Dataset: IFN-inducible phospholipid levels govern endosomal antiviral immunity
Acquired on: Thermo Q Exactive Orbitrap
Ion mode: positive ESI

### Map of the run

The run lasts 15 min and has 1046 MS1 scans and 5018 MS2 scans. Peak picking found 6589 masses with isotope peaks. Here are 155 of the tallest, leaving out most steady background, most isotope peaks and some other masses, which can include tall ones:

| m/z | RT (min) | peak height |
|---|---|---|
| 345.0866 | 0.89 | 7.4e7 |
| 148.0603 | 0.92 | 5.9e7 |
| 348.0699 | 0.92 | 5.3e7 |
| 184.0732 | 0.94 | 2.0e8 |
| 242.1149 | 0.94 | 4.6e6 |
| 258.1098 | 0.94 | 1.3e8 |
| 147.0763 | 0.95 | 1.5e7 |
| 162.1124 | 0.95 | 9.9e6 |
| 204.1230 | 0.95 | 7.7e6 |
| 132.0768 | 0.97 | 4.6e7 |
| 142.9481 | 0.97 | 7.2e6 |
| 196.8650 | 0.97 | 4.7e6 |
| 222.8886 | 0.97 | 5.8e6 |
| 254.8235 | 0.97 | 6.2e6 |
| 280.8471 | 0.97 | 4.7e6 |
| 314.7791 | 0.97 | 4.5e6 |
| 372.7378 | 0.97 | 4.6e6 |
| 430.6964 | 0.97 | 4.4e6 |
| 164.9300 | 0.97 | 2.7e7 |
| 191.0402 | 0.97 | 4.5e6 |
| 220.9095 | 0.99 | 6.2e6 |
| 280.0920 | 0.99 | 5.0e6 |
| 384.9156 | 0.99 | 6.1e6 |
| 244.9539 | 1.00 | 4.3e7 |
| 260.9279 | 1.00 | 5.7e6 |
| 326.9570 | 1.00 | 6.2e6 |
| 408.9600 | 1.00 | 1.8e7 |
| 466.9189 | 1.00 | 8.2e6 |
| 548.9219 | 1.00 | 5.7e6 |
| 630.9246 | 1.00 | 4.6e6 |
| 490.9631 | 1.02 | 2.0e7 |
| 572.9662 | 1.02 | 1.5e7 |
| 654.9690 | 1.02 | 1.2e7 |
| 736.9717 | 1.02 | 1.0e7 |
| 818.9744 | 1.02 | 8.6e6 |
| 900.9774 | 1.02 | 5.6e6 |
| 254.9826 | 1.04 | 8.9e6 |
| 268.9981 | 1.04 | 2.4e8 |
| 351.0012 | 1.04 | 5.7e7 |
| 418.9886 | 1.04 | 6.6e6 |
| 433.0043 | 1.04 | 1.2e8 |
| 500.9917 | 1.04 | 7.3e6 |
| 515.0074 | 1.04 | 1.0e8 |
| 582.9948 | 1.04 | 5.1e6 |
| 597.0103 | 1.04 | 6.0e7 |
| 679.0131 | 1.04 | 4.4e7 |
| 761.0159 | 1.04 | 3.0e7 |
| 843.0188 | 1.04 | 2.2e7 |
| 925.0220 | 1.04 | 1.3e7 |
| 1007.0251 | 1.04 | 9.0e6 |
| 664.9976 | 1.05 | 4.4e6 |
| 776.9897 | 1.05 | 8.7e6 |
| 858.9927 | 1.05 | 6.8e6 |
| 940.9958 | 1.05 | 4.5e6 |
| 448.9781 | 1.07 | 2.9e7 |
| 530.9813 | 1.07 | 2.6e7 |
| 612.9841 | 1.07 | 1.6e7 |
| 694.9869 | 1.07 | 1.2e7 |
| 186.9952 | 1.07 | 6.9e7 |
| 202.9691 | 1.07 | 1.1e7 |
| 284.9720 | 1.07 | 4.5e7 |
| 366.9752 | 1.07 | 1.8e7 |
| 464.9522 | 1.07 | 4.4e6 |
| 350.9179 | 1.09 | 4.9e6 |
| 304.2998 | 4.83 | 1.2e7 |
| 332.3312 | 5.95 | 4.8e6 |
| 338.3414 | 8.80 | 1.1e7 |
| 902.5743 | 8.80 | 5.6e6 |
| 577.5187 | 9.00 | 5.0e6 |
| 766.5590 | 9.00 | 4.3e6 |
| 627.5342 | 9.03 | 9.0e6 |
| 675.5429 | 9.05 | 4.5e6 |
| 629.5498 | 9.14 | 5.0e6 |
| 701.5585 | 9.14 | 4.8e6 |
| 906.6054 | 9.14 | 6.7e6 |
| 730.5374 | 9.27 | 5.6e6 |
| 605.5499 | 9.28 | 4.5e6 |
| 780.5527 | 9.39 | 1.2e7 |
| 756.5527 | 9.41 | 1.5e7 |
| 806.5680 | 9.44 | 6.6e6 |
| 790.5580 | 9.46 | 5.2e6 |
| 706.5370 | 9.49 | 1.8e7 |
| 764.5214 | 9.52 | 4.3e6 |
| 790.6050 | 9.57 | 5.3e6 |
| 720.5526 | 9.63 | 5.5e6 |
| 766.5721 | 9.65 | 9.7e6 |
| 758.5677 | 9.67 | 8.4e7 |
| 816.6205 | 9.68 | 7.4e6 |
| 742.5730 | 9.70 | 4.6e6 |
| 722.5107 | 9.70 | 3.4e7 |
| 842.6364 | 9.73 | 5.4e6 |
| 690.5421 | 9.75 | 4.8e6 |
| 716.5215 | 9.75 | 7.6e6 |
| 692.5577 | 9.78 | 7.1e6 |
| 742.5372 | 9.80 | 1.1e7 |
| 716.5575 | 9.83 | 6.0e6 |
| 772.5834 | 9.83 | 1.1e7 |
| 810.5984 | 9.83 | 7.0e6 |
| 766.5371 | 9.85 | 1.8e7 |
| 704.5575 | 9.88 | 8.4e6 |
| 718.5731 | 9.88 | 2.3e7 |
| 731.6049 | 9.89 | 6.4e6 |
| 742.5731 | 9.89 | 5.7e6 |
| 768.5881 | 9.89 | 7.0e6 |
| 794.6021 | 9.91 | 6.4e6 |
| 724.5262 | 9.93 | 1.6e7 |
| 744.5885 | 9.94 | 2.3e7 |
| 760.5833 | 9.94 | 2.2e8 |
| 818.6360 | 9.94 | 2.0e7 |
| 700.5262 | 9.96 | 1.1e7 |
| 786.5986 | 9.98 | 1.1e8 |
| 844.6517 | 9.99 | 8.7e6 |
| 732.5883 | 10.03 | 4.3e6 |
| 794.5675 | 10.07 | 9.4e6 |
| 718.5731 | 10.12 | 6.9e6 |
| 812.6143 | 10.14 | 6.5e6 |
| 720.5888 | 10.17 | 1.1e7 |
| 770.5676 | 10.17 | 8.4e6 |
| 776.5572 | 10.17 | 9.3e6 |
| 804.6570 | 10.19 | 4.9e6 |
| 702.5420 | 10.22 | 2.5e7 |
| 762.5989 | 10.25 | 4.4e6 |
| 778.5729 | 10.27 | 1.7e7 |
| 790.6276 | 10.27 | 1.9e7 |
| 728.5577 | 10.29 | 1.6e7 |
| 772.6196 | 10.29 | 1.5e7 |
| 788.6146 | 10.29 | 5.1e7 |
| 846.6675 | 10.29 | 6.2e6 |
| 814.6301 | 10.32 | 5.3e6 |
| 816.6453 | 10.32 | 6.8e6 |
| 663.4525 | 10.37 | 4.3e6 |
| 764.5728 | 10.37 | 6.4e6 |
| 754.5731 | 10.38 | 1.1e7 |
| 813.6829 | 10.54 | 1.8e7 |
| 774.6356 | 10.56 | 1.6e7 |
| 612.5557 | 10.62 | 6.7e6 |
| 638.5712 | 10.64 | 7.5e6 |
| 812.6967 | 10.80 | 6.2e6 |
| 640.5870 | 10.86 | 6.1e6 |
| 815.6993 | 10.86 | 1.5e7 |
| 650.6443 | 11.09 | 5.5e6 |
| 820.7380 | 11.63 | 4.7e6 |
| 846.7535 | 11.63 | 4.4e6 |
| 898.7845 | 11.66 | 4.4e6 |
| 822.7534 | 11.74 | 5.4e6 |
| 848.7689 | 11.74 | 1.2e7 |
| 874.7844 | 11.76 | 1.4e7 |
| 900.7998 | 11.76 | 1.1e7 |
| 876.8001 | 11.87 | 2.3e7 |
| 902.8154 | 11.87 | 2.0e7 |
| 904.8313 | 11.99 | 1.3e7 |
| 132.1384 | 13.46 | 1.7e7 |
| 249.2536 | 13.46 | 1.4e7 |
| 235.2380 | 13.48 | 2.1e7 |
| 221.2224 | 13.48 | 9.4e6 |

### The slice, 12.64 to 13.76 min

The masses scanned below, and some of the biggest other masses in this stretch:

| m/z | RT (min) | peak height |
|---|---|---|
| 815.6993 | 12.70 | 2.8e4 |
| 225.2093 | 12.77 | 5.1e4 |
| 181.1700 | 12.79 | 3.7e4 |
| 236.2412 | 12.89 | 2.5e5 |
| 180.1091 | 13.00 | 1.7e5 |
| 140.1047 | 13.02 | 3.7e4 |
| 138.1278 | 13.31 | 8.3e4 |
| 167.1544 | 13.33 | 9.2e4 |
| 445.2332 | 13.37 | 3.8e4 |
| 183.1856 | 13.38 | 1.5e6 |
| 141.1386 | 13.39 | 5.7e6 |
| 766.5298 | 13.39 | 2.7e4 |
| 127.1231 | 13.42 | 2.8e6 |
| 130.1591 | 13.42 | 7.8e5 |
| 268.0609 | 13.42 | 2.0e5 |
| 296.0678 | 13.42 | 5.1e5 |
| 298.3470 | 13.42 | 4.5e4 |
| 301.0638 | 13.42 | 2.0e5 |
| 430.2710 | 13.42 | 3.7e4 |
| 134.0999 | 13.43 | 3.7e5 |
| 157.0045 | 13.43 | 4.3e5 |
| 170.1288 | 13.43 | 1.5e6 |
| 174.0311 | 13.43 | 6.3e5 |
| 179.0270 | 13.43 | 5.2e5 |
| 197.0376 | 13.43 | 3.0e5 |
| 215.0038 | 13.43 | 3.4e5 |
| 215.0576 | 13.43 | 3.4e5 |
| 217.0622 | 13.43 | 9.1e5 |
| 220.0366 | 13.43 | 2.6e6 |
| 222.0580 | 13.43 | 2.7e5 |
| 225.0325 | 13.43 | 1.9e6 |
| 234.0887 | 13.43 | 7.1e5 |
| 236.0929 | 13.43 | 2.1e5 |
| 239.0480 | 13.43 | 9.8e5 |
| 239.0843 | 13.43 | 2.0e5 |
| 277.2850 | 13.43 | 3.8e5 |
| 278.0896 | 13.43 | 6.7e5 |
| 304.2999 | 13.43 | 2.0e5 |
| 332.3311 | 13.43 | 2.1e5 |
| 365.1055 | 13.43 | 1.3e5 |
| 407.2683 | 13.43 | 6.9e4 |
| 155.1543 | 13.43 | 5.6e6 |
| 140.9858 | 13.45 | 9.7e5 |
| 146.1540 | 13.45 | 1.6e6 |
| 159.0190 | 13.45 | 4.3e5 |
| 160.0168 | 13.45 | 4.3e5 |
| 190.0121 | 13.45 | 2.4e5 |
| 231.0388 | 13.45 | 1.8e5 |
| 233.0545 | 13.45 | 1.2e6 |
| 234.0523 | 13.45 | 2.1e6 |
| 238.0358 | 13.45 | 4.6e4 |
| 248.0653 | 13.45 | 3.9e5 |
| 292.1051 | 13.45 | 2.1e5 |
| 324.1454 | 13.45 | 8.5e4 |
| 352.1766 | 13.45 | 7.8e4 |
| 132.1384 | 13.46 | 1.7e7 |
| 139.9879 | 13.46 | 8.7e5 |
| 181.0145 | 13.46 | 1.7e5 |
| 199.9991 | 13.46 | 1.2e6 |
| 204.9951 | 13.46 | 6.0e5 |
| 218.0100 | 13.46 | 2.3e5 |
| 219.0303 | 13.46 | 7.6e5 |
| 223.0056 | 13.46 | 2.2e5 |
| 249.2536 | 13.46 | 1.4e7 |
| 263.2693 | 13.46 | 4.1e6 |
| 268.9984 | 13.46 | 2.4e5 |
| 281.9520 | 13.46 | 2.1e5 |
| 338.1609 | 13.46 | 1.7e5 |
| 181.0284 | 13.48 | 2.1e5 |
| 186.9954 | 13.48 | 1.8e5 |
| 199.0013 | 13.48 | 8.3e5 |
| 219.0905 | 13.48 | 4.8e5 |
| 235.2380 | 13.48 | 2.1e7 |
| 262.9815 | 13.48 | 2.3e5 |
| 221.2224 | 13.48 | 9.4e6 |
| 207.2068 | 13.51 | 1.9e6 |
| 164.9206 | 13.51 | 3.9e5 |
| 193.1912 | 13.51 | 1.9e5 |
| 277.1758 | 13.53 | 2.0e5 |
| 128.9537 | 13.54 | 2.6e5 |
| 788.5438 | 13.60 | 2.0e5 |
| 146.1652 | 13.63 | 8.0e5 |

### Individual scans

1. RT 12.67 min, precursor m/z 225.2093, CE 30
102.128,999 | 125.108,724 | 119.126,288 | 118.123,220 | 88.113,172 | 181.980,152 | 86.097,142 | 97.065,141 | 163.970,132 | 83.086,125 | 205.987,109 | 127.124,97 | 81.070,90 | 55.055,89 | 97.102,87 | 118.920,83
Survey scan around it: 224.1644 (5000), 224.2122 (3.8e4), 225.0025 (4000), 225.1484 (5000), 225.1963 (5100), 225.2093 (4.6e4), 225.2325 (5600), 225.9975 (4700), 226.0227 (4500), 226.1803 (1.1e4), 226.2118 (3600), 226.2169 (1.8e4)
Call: Low-mass fragments fit 127.124 C7H15N2+, 125.108 C7H13N2+, 102.128 C6H16N+, 88.113 C5H14N+, 86.097 C5H12N+.

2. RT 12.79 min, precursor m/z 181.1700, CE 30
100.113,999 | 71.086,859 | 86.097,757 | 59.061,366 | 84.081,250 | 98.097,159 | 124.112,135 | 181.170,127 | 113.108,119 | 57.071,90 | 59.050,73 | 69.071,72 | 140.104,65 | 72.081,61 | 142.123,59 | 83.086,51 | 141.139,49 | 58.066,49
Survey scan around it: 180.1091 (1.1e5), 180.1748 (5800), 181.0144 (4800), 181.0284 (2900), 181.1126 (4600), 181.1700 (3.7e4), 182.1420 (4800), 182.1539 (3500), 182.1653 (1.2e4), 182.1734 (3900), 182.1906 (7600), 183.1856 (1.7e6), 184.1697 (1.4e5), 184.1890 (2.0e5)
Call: The ion is C11H21N2+.
Peaks:
m/z 57.071 C4H9+
m/z 58.066 C3H8N+
m/z 59.061 C2H7N2+
m/z 69.071 C5H9+
m/z 71.086 C5H11+
m/z 72.081 C4H10N+
m/z 83.086 C6H11+ loss of C5H10N2
m/z 84.081 C5H10N+ loss of C6H11N
m/z 86.097 C5H12N+ loss of C6H9N
m/z 98.097 C6H12N+ loss of C5H9N
m/z 100.113 C6H14N+ loss of C5H7N
m/z 113.108 C6H13N2+ loss of C5H8
m/z 124.112 C8H14N+ loss of C3H7N
m/z 141.139 C8H17N2+ loss of C3H4
m/z 181.170 C11H21N2+ precursor

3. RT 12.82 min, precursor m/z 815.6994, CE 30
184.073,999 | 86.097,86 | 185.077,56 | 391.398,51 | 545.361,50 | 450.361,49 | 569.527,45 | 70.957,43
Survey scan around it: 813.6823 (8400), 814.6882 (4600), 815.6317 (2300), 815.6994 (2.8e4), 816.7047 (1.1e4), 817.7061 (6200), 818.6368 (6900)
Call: [M+H]+ of SM 42:1;O2, C47H95N2O6P (rule-based lipid annotation).
Peaks:
m/z 86.097 C5H12N+
m/z 184.073 C5H15NO4P+

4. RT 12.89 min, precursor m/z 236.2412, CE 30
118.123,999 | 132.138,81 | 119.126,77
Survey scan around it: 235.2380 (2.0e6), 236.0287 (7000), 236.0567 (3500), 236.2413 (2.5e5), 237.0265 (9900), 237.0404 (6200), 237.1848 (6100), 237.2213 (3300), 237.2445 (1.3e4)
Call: Unknown.

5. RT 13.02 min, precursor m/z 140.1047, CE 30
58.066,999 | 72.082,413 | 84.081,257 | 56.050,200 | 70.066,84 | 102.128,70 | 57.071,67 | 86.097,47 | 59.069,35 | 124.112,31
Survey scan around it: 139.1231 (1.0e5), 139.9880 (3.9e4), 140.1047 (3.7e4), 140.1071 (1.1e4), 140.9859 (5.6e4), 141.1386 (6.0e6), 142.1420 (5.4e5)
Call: Ion formula probably C6H15NNaO+. The spectrum may be mixed.
Possible structures for C6H15NO [M+Na]+ (probability):
0.10 N,N-Diethylethanolamine, CCN(CC)CCO
0.90 something else
Peaks:
m/z 56.050 C3H6N+
m/z 57.071 C4H9+ loss of C2H6NNaO
m/z 58.066 C3H8N+ loss of C3H7NaO
m/z 70.066 C4H8N+
m/z 72.082 C4H10N+ loss of C2H5NaO
m/z 84.081 C5H10N+
m/z 86.097 C5H12N+ loss of CH3NaO

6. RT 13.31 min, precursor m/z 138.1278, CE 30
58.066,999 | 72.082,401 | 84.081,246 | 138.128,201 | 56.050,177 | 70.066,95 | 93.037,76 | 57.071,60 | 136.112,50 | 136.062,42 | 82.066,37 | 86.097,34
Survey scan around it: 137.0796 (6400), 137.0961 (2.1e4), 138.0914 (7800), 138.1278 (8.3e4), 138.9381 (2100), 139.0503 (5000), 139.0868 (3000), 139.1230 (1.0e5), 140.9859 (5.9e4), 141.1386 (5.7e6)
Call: The ion is C9H16N+.
Peaks:
m/z 56.050 C3H6N+ loss of C6H10
m/z 57.071 C4H9+ loss of C5H7N
m/z 58.066 C3H8N+ loss of C6H8
m/z 70.066 C4H8N+ loss of C5H8
m/z 72.082 C4H10N+ loss of C5H6
m/z 84.081 C5H10N+ loss of C4H6
m/z 138.128 C9H16N+ precursor

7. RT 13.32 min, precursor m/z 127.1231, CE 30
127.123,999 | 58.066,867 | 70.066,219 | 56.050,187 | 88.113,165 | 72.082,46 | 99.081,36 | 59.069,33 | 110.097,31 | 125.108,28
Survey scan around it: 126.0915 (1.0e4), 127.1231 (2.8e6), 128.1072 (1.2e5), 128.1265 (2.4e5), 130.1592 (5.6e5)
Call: The ion is C7H15N2+.
Peaks:
m/z 56.050 C3H6N+ loss of C4H9N
m/z 58.066 C3H8N+ loss of C4H7N
m/z 70.066 C4H8N+ loss of C3H7N
m/z 72.082 C4H10N+ loss of C3H5N
m/z 88.113 C5H14N+ loss of C2HN
m/z 127.123 C7H15N2+ precursor

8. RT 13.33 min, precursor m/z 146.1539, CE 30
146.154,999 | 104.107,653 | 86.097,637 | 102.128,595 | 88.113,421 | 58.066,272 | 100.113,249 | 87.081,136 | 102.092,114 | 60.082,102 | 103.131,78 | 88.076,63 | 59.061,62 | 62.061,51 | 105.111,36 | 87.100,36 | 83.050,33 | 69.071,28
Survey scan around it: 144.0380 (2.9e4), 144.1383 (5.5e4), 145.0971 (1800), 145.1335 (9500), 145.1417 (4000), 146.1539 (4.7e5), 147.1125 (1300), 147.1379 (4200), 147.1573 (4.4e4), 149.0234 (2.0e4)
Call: The ion is C8H20NO+. Likely class: Organonitrogen compounds.
Peaks:
m/z 58.066 C3H8N+ loss of C5H12O
m/z 60.082 C3H10N+ loss of C5H10O
m/z 62.061 C2H8NO+ loss of C6H12
m/z 69.071 C5H9+
m/z 86.097 C5H12N+ loss of C3H8O
m/z 87.081 C5H11O+ loss of C3H9N
m/z 88.076 C4H10NO+ loss of C4H10
m/z 88.113 C5H14N+ loss of C3H6O
m/z 100.113 C6H14N+ loss of C2H6O
m/z 102.092 C5H12NO+ loss of C3H8
m/z 102.128 C6H16N+ loss of C2H4O
m/z 104.107 C5H14NO+ loss of C3H6
m/z 146.154 C8H20NO+ precursor

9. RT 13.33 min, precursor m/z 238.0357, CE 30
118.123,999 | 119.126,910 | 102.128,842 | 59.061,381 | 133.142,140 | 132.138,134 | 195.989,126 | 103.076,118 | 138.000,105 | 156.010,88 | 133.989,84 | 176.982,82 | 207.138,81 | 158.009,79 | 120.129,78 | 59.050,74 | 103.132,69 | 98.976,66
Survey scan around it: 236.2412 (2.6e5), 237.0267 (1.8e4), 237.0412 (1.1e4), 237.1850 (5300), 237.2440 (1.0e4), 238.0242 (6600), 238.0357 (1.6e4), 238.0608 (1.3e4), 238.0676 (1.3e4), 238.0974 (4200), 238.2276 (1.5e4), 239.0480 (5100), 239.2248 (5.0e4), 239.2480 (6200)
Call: Low-mass fragments fit 59.061 C2H7N2+. The spectrum may be mixed.

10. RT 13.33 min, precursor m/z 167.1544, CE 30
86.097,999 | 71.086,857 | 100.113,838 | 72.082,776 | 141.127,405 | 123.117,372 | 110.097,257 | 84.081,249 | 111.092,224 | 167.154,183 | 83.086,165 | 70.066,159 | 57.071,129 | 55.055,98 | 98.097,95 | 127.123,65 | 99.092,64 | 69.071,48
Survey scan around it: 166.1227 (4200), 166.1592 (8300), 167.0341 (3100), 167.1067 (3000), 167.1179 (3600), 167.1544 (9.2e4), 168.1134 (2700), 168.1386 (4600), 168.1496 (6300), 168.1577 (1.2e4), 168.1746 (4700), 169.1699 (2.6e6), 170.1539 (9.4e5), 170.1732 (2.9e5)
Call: The ion is C10H19N2+.
Peaks:
m/z 55.055 C4H7+
m/z 57.071 C4H9+
m/z 69.071 C5H9+ loss of C5H10N2
m/z 70.066 C4H8N+ loss of C6H11N
m/z 71.086 C5H11+ loss of C5H8N2
m/z 72.082 C4H10N+ loss of C6H9N
m/z 83.086 C6H11+ loss of C4H8N2
m/z 84.081 C5H10N+ loss of C5H9N
m/z 86.097 C5H12N+ loss of C5H7N
m/z 98.097 C6H12N+ loss of C4H7N
m/z 99.092 C5H11N2+ loss of C5H8
m/z 100.113 C6H14N+ loss of C4H5N
m/z 110.097 C7H12N+ loss of C3H7N
m/z 111.092 C6H11N2+ loss of C4H8
m/z 123.117 C9H15+ loss of CH4N2
m/z 127.123 C7H15N2+ loss of C3H4
m/z 167.154 C10H19N2+ precursor

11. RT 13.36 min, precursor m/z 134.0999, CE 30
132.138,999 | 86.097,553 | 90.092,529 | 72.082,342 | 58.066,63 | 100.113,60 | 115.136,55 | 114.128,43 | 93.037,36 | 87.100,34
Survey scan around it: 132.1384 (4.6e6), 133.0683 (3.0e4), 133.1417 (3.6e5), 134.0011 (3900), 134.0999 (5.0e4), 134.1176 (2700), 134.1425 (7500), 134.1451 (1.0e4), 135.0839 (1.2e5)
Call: Precursor loses CH4S to 86.097. Low-mass fragments fit 100.113 C6H14N+, 86.097 C5H12N+, 72.082 C4H10N+, 58.066 C3H8N+.

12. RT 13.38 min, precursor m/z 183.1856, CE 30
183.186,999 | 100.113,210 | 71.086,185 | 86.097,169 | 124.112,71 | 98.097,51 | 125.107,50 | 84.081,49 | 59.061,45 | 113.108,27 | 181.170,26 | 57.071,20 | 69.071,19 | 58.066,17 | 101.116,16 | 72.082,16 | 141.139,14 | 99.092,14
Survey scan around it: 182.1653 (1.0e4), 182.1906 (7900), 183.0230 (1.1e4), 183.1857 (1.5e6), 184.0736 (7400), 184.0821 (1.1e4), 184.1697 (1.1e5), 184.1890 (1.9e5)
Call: The ion is C11H23N2+.
Peaks:
m/z 57.071 C4H9+
m/z 58.066 C3H8N+
m/z 59.061 C2H7N2+
m/z 69.071 C5H9+
m/z 71.086 C5H11+
m/z 72.082 C4H10N+
m/z 84.081 C5H10N+ loss of C6H13N
m/z 86.097 C5H12N+ loss of C6H11N
m/z 98.097 C6H12N+ loss of C5H11N
m/z 99.092 C5H11N2+ loss of C6H12
m/z 100.113 C6H14N+ loss of C5H9N
m/z 113.108 C6H13N2+ loss of C5H10
m/z 124.112 C8H14N+ loss of C3H9N
m/z 125.107 C7H13N2+ loss of C4H10
m/z 141.139 C8H17N2+ loss of C3H6
m/z 183.186 C11H23N2+ precursor

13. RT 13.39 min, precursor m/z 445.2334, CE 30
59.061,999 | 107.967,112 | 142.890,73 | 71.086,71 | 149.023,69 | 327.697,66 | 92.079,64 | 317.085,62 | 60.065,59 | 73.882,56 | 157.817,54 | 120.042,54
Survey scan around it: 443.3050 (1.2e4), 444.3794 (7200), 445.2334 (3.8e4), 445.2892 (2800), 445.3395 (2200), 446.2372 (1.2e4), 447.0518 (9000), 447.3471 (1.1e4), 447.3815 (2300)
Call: Low-mass fragments fit 71.086 C5H11+, 59.061 C2H7N2+. Tentative formulas, best first: C24H33N2O6+, score 0.43.

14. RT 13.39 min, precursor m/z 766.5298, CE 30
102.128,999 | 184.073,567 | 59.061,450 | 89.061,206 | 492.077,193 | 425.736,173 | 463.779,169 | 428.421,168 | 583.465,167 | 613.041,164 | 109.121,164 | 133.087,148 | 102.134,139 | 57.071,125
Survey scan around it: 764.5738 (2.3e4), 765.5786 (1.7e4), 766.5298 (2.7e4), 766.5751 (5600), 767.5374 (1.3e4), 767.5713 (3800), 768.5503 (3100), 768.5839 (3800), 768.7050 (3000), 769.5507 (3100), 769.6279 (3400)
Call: Low-mass fragments fit 133.087 C6H13O3+, 102.128 C6H16N+, 89.061 C4H9O2+, 59.061 C2H7N2+.

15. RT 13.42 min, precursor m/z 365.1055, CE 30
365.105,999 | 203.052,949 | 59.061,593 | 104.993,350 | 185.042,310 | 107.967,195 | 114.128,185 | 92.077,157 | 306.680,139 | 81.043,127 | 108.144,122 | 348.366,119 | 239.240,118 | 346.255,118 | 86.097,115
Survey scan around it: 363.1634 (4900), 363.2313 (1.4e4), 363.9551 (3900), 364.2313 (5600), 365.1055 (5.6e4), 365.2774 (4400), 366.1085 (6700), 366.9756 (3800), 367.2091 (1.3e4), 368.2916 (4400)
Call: Precursor loses C6H10O5 to 203.052, C6H12O6 to 185.042. Low-mass fragments fit 114.128 C7H16N+, 86.097 C5H12N+, 59.061 C2H7N2+. Tentative formulas, best first: C15H23N2NaO3PS+, score 0.16.

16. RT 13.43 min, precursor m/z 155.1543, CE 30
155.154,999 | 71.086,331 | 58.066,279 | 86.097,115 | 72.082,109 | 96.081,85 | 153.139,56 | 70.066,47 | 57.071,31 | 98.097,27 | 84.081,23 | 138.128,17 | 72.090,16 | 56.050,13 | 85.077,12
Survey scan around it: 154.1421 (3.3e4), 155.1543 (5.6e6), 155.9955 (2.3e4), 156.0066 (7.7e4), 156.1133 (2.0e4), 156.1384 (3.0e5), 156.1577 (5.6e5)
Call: The ion is C9H19N2+.
Peaks:
m/z 57.071 C4H9+ loss of C5H10N2
m/z 58.066 C3H8N+ loss of C6H11N
m/z 70.066 C4H8N+ loss of C5H11N
m/z 71.086 C5H11+ loss of C4H8N2
m/z 72.082 C4H10N+ loss of C5H9N
m/z 84.081 C5H10N+ loss of C4H9N
m/z 86.097 C5H12N+ loss of C4H7N
m/z 96.081 C6H10N+ loss of C3H9N
m/z 98.097 C6H12N+ loss of C3H7N
m/z 138.128 C9H16N+ loss of NH3
m/z 155.154 C9H19N2+ precursor

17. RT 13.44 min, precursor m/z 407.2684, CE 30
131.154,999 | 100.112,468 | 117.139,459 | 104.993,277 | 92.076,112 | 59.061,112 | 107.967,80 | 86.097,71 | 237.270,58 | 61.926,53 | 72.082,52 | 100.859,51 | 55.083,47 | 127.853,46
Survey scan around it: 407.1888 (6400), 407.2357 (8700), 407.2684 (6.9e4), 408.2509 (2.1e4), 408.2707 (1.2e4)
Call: Low-mass fragments fit 131.154 C7H19N2+, 117.139 C6H17N2+, 100.112 C6H14N+, 86.097 C5H12N+, 72.082 C4H10N+, 59.061 C2H7N2+. Tentative formulas, best first: C26H35N2O2+, score 0.41.

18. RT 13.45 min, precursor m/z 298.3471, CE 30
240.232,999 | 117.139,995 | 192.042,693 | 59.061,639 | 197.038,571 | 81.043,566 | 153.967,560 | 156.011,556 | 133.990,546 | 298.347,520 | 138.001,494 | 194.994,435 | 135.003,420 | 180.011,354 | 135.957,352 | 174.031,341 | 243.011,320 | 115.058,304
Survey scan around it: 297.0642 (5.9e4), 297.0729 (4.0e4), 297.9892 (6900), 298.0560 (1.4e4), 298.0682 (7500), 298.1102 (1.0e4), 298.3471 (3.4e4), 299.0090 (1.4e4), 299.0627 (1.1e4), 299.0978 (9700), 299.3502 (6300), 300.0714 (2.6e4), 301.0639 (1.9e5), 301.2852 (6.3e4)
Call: Low-mass fragments fit 59.061 C2H7N2+. The spectrum may be mixed.

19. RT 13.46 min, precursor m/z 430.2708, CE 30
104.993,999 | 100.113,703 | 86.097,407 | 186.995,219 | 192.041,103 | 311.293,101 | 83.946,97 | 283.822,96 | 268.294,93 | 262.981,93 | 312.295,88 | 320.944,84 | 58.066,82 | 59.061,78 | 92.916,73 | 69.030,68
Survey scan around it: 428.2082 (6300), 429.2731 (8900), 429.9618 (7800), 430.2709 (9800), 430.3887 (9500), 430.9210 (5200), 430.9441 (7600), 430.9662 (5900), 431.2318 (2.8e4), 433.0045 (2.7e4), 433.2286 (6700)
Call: Low-mass fragments fit 100.113 C6H14N+, 86.097 C5H12N+, 59.061 C2H7N2+. The spectrum may be mixed.

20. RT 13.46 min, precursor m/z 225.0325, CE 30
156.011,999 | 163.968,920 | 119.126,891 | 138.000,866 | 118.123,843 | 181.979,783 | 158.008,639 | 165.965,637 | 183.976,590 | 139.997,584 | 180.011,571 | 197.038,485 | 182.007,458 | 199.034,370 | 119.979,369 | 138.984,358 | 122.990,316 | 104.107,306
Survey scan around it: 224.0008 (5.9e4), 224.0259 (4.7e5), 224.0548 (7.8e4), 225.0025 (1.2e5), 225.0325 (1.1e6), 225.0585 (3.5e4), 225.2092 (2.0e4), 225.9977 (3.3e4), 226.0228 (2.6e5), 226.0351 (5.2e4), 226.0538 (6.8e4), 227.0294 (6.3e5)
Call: Precursor loses CO to 197.038, CH3NO to 180.011.

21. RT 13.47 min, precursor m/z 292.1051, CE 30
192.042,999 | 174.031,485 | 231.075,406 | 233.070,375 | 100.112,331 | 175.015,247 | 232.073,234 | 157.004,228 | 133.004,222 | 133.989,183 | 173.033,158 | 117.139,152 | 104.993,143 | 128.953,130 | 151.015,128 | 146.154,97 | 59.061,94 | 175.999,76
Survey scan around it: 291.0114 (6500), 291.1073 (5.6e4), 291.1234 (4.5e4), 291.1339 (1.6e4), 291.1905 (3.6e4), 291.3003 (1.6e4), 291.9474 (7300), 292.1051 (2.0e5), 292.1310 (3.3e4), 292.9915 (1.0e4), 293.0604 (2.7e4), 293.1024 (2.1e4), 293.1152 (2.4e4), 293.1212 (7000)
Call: Low-mass fragments fit 117.139 C6H17N2+, 100.112 C6H14N+, 59.061 C2H7N2+.

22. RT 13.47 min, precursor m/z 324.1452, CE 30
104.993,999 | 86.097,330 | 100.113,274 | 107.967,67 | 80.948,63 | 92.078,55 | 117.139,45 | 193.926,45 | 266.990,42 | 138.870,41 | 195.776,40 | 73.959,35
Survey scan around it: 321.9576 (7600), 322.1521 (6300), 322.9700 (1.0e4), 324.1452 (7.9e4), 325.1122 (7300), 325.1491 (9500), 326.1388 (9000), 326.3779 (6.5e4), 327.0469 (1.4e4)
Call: Low-mass fragments fit 100.113 C6H14N+, 86.097 C5H12N+.

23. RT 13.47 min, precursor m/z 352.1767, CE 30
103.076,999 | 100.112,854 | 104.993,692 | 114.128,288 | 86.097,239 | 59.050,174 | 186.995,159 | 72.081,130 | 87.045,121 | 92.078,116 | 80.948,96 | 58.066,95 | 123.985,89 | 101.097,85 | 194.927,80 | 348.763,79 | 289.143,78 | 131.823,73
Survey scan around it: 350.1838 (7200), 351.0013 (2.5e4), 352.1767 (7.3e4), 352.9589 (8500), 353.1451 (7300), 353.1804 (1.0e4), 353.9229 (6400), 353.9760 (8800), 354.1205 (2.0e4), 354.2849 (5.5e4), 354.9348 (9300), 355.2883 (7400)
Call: Low-mass fragments fit 114.128 C7H16N+, 103.076 C5H11O2+, 101.097 C6H13O+, 100.112 C6H14N+, 87.045 C4H7O2+, 86.097 C5H12N+, 72.081 C4H10N+, 59.050 C3H7O+, 58.066 C3H8N+.

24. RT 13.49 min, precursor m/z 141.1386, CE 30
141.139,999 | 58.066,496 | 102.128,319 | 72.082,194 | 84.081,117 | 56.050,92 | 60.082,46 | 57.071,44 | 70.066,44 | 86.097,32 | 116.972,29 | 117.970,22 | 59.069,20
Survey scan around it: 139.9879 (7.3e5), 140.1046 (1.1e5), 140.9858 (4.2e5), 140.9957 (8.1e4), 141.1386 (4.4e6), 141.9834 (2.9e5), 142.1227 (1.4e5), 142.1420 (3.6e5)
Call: C8H17N2+; most likely C8H16N2 as [M+H]+. No structure assigned.
Peaks:
m/z 56.050 C3H6N+ loss of C5H11N
m/z 57.071 C4H9+ loss of C4H8N2
m/z 58.066 C3H8N+ loss of C5H9N
m/z 60.082 C3H10N+ loss of C5H7N
m/z 70.066 C4H8N+ loss of C4H9N
m/z 72.082 C4H10N+ loss of C4H7N
m/z 84.081 C5H10N+ loss of C3H7N
m/z 86.097 C5H12N+ loss of C3H5N
m/z 102.128 C6H16N+ loss of C2HN
m/z 141.139 C8H17N2+ precursor

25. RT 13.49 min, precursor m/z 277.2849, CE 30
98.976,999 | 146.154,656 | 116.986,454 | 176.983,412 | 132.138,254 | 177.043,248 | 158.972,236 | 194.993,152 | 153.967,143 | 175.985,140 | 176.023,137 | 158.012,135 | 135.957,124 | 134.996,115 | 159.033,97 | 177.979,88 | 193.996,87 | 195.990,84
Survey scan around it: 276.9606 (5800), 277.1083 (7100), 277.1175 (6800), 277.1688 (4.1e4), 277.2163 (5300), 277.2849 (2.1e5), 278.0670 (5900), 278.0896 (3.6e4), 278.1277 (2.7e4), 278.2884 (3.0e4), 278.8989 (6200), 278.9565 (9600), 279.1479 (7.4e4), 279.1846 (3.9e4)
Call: Low-mass fragments fit 146.154 C8H20NO+, 132.138 C7H18NO+.

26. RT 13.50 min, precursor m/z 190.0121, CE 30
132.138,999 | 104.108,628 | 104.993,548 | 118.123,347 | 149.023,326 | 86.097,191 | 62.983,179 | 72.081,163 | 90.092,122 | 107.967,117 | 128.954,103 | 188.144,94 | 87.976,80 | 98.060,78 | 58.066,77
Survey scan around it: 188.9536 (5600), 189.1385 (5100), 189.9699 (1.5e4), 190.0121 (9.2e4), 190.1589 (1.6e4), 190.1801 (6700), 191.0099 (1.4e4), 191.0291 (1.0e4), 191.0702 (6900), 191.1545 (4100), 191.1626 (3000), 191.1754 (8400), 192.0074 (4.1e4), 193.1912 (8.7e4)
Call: Not annotated.

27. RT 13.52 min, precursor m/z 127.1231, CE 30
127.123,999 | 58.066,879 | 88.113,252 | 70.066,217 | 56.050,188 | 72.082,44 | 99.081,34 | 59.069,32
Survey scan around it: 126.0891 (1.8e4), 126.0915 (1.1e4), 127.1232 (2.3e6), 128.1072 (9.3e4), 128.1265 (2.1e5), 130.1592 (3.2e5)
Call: The ion is C7H15N2+.
Peaks:
m/z 56.050 C3H6N+ loss of C4H9N
m/z 58.066 C3H8N+ loss of C4H7N
m/z 70.066 C4H8N+ loss of C3H7N
m/z 72.082 C4H10N+ loss of C3H5N
m/z 88.113 C5H14N+ loss of C2HN
m/z 127.123 C7H15N2+ precursor

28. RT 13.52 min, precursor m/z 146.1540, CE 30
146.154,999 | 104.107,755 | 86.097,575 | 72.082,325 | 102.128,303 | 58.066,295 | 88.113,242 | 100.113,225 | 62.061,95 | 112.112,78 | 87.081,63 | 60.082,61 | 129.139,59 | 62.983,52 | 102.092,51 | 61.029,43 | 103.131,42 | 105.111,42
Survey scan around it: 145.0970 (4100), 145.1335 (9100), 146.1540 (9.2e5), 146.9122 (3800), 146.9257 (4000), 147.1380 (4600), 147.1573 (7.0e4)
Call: The ion is C8H20NO+. Likely class: Organonitrogen compounds.
Peaks:
m/z 58.066 C3H8N+ loss of C5H12O
m/z 60.082 C3H10N+ loss of C5H10O
m/z 62.061 C2H8NO+ loss of C6H12
m/z 72.082 C4H10N+ loss of C4H10O
m/z 86.097 C5H12N+ loss of C3H8O
m/z 87.081 C5H11O+ loss of C3H9N
m/z 88.113 C5H14N+ loss of C3H6O
m/z 100.113 C6H14N+ loss of C2H6O
m/z 102.092 C5H12NO+ loss of C3H8
m/z 102.128 C6H16N+ loss of C2H4O
m/z 104.107 C5H14NO+ loss of C3H6
m/z 112.112 C7H14N+
m/z 146.154 C8H20NO+ precursor

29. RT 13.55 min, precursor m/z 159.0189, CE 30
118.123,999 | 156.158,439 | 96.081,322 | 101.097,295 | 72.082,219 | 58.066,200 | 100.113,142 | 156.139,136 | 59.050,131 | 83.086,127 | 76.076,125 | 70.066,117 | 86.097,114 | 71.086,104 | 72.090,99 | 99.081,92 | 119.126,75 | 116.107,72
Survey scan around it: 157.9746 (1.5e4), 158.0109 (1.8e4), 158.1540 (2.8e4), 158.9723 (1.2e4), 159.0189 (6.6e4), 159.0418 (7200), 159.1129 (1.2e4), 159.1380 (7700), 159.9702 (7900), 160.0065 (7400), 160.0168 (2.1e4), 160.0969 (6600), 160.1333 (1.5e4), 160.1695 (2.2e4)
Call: No confident match or formula.

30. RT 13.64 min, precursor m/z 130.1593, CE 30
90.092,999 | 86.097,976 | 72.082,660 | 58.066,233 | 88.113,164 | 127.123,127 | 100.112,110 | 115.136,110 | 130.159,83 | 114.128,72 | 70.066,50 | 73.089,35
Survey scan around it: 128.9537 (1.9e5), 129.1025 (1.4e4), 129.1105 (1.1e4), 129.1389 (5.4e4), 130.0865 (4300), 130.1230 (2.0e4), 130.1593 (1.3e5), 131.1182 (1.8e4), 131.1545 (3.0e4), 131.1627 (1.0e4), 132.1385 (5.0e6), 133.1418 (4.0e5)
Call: The ion is C8H20N+. Likely class: Organonitrogen compounds.
Possible structures for C8H20N [M]+ (probability):
0.06 diethyl-methyl-propylazanium, CCC[N+](C)(CC)CC
0.04 Tetraethylammonium, CC[N+](CC)(CC)CC
0.90 something else
Peaks:
m/z 58.066 C3H8N+ loss of C5H12
m/z 72.082 C4H10N+ loss of C4H10
m/z 86.097 C5H12N+ loss of C3H8
m/z 88.113 C5H14N+ loss of C3H6
m/z 100.112 C6H14N+ loss of C2H6
m/z 114.128 C7H16N+ loss of CH4
m/z 130.159 C8H20N+ precursor

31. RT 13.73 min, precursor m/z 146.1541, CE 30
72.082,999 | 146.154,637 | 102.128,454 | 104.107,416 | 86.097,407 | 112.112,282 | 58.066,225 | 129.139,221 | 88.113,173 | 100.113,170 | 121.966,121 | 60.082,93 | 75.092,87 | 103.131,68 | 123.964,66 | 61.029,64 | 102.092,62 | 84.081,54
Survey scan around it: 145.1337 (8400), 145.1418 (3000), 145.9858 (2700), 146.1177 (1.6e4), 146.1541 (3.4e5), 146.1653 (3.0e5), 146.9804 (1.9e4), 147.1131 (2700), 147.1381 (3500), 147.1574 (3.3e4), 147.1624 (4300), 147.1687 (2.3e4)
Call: The ion is C8H20NO+. Likely class: Organonitrogen compounds.
Peaks:
m/z 58.066 C3H8N+ loss of C5H12O
m/z 60.082 C3H10N+ loss of C5H10O
m/z 72.082 C4H10N+ loss of C4H10O
m/z 84.081 C5H10N+
m/z 86.097 C5H12N+ loss of C3H8O
m/z 88.113 C5H14N+ loss of C3H6O
m/z 100.113 C6H14N+ loss of C2H6O
m/z 102.092 C5H12NO+ loss of C3H8
m/z 102.128 C6H16N+ loss of C2H4O
m/z 104.107 C5H14NO+ loss of C3H6
m/z 112.112 C7H14N+
m/z 146.154 C8H20NO+ precursor

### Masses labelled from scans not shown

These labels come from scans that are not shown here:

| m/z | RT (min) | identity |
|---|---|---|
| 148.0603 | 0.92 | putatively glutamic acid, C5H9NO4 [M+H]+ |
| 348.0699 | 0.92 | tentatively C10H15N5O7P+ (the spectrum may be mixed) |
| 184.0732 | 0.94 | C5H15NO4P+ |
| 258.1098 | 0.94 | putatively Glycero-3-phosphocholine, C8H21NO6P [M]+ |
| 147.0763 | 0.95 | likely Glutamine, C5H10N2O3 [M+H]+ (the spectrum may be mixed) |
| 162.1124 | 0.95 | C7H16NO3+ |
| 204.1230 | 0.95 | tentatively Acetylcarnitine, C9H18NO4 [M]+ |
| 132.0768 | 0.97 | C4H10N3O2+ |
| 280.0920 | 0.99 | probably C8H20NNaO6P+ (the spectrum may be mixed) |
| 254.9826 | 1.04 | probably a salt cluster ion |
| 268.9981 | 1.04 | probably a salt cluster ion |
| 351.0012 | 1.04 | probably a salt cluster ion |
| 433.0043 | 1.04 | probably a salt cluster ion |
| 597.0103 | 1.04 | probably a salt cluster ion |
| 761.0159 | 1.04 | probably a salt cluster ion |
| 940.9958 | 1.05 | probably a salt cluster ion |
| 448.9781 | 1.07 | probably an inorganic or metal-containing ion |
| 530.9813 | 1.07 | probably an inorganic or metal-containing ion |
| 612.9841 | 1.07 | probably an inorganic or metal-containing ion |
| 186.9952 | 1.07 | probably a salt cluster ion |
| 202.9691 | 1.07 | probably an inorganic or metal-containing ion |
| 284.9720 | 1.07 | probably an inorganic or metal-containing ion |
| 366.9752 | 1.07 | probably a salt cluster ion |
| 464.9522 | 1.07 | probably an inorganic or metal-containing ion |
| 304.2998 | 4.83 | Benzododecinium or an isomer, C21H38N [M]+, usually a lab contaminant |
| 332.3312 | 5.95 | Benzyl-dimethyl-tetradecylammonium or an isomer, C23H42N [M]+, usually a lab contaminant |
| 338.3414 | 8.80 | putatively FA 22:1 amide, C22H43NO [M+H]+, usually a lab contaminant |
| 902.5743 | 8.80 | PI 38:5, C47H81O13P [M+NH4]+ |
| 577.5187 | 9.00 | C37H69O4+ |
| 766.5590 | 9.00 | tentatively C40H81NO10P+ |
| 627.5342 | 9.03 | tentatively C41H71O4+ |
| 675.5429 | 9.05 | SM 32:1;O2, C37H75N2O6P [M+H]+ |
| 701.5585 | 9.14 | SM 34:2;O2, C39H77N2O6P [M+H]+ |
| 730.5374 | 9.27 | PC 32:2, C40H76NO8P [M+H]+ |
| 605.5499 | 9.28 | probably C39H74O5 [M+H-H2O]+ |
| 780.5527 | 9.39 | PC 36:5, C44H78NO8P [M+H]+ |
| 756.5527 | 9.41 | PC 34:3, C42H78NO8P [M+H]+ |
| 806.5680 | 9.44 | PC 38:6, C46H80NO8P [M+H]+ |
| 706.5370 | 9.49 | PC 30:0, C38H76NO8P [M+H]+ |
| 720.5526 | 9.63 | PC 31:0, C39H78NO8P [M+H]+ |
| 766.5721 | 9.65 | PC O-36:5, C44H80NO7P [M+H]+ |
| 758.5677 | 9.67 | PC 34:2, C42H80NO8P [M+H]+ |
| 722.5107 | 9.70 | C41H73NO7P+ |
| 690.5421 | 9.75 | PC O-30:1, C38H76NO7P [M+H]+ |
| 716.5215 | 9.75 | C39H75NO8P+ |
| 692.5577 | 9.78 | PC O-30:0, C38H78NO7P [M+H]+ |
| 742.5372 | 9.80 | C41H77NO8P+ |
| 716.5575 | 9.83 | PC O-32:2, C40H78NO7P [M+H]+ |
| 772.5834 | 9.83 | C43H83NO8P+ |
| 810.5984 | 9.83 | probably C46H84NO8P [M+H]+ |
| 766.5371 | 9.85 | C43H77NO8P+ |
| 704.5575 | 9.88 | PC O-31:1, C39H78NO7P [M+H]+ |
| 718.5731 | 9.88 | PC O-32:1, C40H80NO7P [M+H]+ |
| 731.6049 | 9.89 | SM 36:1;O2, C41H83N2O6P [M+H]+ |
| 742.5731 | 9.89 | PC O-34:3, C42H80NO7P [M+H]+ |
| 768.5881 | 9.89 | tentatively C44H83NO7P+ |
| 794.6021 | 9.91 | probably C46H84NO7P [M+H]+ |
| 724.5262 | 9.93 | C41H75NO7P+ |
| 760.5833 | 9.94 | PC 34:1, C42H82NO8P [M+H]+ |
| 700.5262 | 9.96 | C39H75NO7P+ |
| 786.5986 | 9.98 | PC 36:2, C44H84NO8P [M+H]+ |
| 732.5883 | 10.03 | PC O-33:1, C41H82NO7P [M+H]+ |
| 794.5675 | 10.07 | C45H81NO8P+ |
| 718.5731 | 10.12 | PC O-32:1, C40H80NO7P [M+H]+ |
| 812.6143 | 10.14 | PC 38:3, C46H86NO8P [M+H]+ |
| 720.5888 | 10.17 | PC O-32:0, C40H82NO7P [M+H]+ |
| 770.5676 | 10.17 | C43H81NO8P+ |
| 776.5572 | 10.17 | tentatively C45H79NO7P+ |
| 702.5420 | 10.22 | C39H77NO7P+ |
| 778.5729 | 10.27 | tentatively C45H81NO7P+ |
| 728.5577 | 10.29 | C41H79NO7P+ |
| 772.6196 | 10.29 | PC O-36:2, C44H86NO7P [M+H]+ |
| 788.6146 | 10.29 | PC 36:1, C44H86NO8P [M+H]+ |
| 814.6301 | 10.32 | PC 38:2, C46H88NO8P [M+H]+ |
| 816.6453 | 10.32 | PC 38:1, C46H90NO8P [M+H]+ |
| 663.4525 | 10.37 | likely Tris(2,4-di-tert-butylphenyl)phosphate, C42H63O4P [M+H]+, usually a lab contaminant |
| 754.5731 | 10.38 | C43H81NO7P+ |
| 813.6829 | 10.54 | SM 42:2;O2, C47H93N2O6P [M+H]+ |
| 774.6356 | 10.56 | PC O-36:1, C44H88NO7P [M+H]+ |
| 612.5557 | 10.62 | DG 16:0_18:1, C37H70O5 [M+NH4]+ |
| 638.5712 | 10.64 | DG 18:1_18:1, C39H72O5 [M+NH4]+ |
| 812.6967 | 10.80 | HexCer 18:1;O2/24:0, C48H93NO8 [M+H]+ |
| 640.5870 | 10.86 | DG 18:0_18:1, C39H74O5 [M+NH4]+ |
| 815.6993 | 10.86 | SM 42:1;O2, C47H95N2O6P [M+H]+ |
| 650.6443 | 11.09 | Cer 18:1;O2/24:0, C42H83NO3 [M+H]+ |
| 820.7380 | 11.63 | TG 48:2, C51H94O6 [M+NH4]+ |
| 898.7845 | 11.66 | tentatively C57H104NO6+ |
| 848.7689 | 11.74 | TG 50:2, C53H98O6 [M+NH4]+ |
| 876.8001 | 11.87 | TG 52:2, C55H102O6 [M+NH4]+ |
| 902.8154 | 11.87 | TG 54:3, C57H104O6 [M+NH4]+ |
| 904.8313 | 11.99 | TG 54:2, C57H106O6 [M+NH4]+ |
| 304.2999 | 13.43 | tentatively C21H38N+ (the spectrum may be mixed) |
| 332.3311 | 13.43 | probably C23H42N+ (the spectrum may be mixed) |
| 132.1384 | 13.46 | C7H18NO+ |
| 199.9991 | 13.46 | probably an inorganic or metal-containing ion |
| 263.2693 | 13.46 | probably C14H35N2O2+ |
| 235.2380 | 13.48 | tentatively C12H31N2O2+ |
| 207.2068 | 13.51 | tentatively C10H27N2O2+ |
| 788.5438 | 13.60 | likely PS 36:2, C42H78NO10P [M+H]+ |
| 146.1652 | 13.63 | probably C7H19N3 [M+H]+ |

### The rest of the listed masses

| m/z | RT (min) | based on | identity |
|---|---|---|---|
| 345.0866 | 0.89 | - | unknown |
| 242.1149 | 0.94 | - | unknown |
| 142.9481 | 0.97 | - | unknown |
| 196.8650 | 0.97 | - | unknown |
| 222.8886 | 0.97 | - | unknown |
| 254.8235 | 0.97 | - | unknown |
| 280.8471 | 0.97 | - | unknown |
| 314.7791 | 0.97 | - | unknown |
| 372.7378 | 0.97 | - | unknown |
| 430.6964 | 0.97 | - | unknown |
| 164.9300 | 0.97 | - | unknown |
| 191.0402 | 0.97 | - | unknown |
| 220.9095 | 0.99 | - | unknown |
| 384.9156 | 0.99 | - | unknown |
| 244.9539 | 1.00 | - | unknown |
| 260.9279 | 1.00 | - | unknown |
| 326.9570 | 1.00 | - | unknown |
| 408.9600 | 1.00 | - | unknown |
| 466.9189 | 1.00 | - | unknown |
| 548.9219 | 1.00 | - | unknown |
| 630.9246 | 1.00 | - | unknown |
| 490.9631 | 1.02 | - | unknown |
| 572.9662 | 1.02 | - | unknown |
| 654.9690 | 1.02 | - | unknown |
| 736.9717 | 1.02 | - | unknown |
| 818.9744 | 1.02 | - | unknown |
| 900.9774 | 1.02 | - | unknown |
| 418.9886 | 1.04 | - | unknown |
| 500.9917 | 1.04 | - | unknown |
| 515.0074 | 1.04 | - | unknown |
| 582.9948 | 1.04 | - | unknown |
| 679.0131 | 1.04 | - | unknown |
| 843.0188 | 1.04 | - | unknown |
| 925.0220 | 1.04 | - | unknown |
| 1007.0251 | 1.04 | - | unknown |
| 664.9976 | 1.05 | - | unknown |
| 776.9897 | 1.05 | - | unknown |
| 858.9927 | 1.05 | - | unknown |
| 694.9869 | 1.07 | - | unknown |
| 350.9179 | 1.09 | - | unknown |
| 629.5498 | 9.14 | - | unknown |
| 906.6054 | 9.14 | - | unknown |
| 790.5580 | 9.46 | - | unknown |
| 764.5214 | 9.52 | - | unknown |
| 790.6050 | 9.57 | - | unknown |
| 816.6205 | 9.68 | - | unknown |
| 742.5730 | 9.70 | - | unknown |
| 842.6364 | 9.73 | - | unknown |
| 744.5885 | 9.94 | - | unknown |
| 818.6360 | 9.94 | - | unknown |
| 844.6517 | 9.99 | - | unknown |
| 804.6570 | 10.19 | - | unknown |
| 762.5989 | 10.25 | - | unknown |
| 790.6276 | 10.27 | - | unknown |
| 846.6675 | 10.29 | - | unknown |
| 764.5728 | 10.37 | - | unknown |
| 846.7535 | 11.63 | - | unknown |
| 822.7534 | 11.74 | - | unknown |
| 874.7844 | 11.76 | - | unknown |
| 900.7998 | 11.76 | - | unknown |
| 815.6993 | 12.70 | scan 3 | SM 42:1;O2, C47H95N2O6P [M+H]+ |
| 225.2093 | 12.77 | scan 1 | unknown |
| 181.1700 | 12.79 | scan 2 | C11H21N2+ |
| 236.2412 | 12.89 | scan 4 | unknown |
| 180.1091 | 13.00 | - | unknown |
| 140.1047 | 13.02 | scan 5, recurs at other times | tentatively C6H15NNaO+ (the spectrum may be mixed) (perhaps background, or a peak's tail) |
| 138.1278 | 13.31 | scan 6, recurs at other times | C9H16N+ (perhaps background, or a peak's tail) |
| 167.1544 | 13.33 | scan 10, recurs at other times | C10H19N2+ (perhaps background, or a peak's tail) |
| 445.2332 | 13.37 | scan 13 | unknown |
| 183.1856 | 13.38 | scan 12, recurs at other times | C11H23N2+ (perhaps background, or a peak's tail) |
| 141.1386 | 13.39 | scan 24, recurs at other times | probably C8H16N2 [M+H]+ (perhaps background, or a peak's tail) |
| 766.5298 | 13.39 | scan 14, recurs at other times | unknown (perhaps background, or a peak's tail) |
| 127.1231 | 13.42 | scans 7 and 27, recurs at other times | C7H15N2+ (perhaps background, or a peak's tail) |
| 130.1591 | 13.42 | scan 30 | C8H20N+ |
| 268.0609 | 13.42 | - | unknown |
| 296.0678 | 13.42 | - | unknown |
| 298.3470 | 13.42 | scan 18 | unknown |
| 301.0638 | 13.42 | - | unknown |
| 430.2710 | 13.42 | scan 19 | unknown |
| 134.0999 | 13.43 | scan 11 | unknown |
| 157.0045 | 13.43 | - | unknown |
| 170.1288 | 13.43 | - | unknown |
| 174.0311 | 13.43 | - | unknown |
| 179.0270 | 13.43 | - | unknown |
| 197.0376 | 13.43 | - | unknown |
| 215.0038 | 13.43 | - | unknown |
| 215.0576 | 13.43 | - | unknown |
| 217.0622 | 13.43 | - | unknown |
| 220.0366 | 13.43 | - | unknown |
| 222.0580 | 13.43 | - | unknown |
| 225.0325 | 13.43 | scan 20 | unknown |
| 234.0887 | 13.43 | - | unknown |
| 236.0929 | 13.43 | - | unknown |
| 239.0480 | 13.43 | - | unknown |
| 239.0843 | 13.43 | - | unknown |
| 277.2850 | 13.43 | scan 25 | unknown |
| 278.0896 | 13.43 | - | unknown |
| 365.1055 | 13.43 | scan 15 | unknown |
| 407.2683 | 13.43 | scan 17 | unknown |
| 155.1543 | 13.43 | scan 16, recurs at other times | C9H19N2+ (perhaps background, or a peak's tail) |
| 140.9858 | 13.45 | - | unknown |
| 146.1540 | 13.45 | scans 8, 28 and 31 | C8H20NO+ |
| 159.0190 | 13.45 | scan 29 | unknown |
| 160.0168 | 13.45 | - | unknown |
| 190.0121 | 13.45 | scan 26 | unknown |
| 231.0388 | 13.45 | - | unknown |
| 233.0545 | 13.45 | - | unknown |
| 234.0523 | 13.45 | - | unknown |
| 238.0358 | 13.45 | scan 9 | unknown |
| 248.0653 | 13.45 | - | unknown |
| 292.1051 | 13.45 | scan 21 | unknown |
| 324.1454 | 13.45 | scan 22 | unknown |
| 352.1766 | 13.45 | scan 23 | unknown |
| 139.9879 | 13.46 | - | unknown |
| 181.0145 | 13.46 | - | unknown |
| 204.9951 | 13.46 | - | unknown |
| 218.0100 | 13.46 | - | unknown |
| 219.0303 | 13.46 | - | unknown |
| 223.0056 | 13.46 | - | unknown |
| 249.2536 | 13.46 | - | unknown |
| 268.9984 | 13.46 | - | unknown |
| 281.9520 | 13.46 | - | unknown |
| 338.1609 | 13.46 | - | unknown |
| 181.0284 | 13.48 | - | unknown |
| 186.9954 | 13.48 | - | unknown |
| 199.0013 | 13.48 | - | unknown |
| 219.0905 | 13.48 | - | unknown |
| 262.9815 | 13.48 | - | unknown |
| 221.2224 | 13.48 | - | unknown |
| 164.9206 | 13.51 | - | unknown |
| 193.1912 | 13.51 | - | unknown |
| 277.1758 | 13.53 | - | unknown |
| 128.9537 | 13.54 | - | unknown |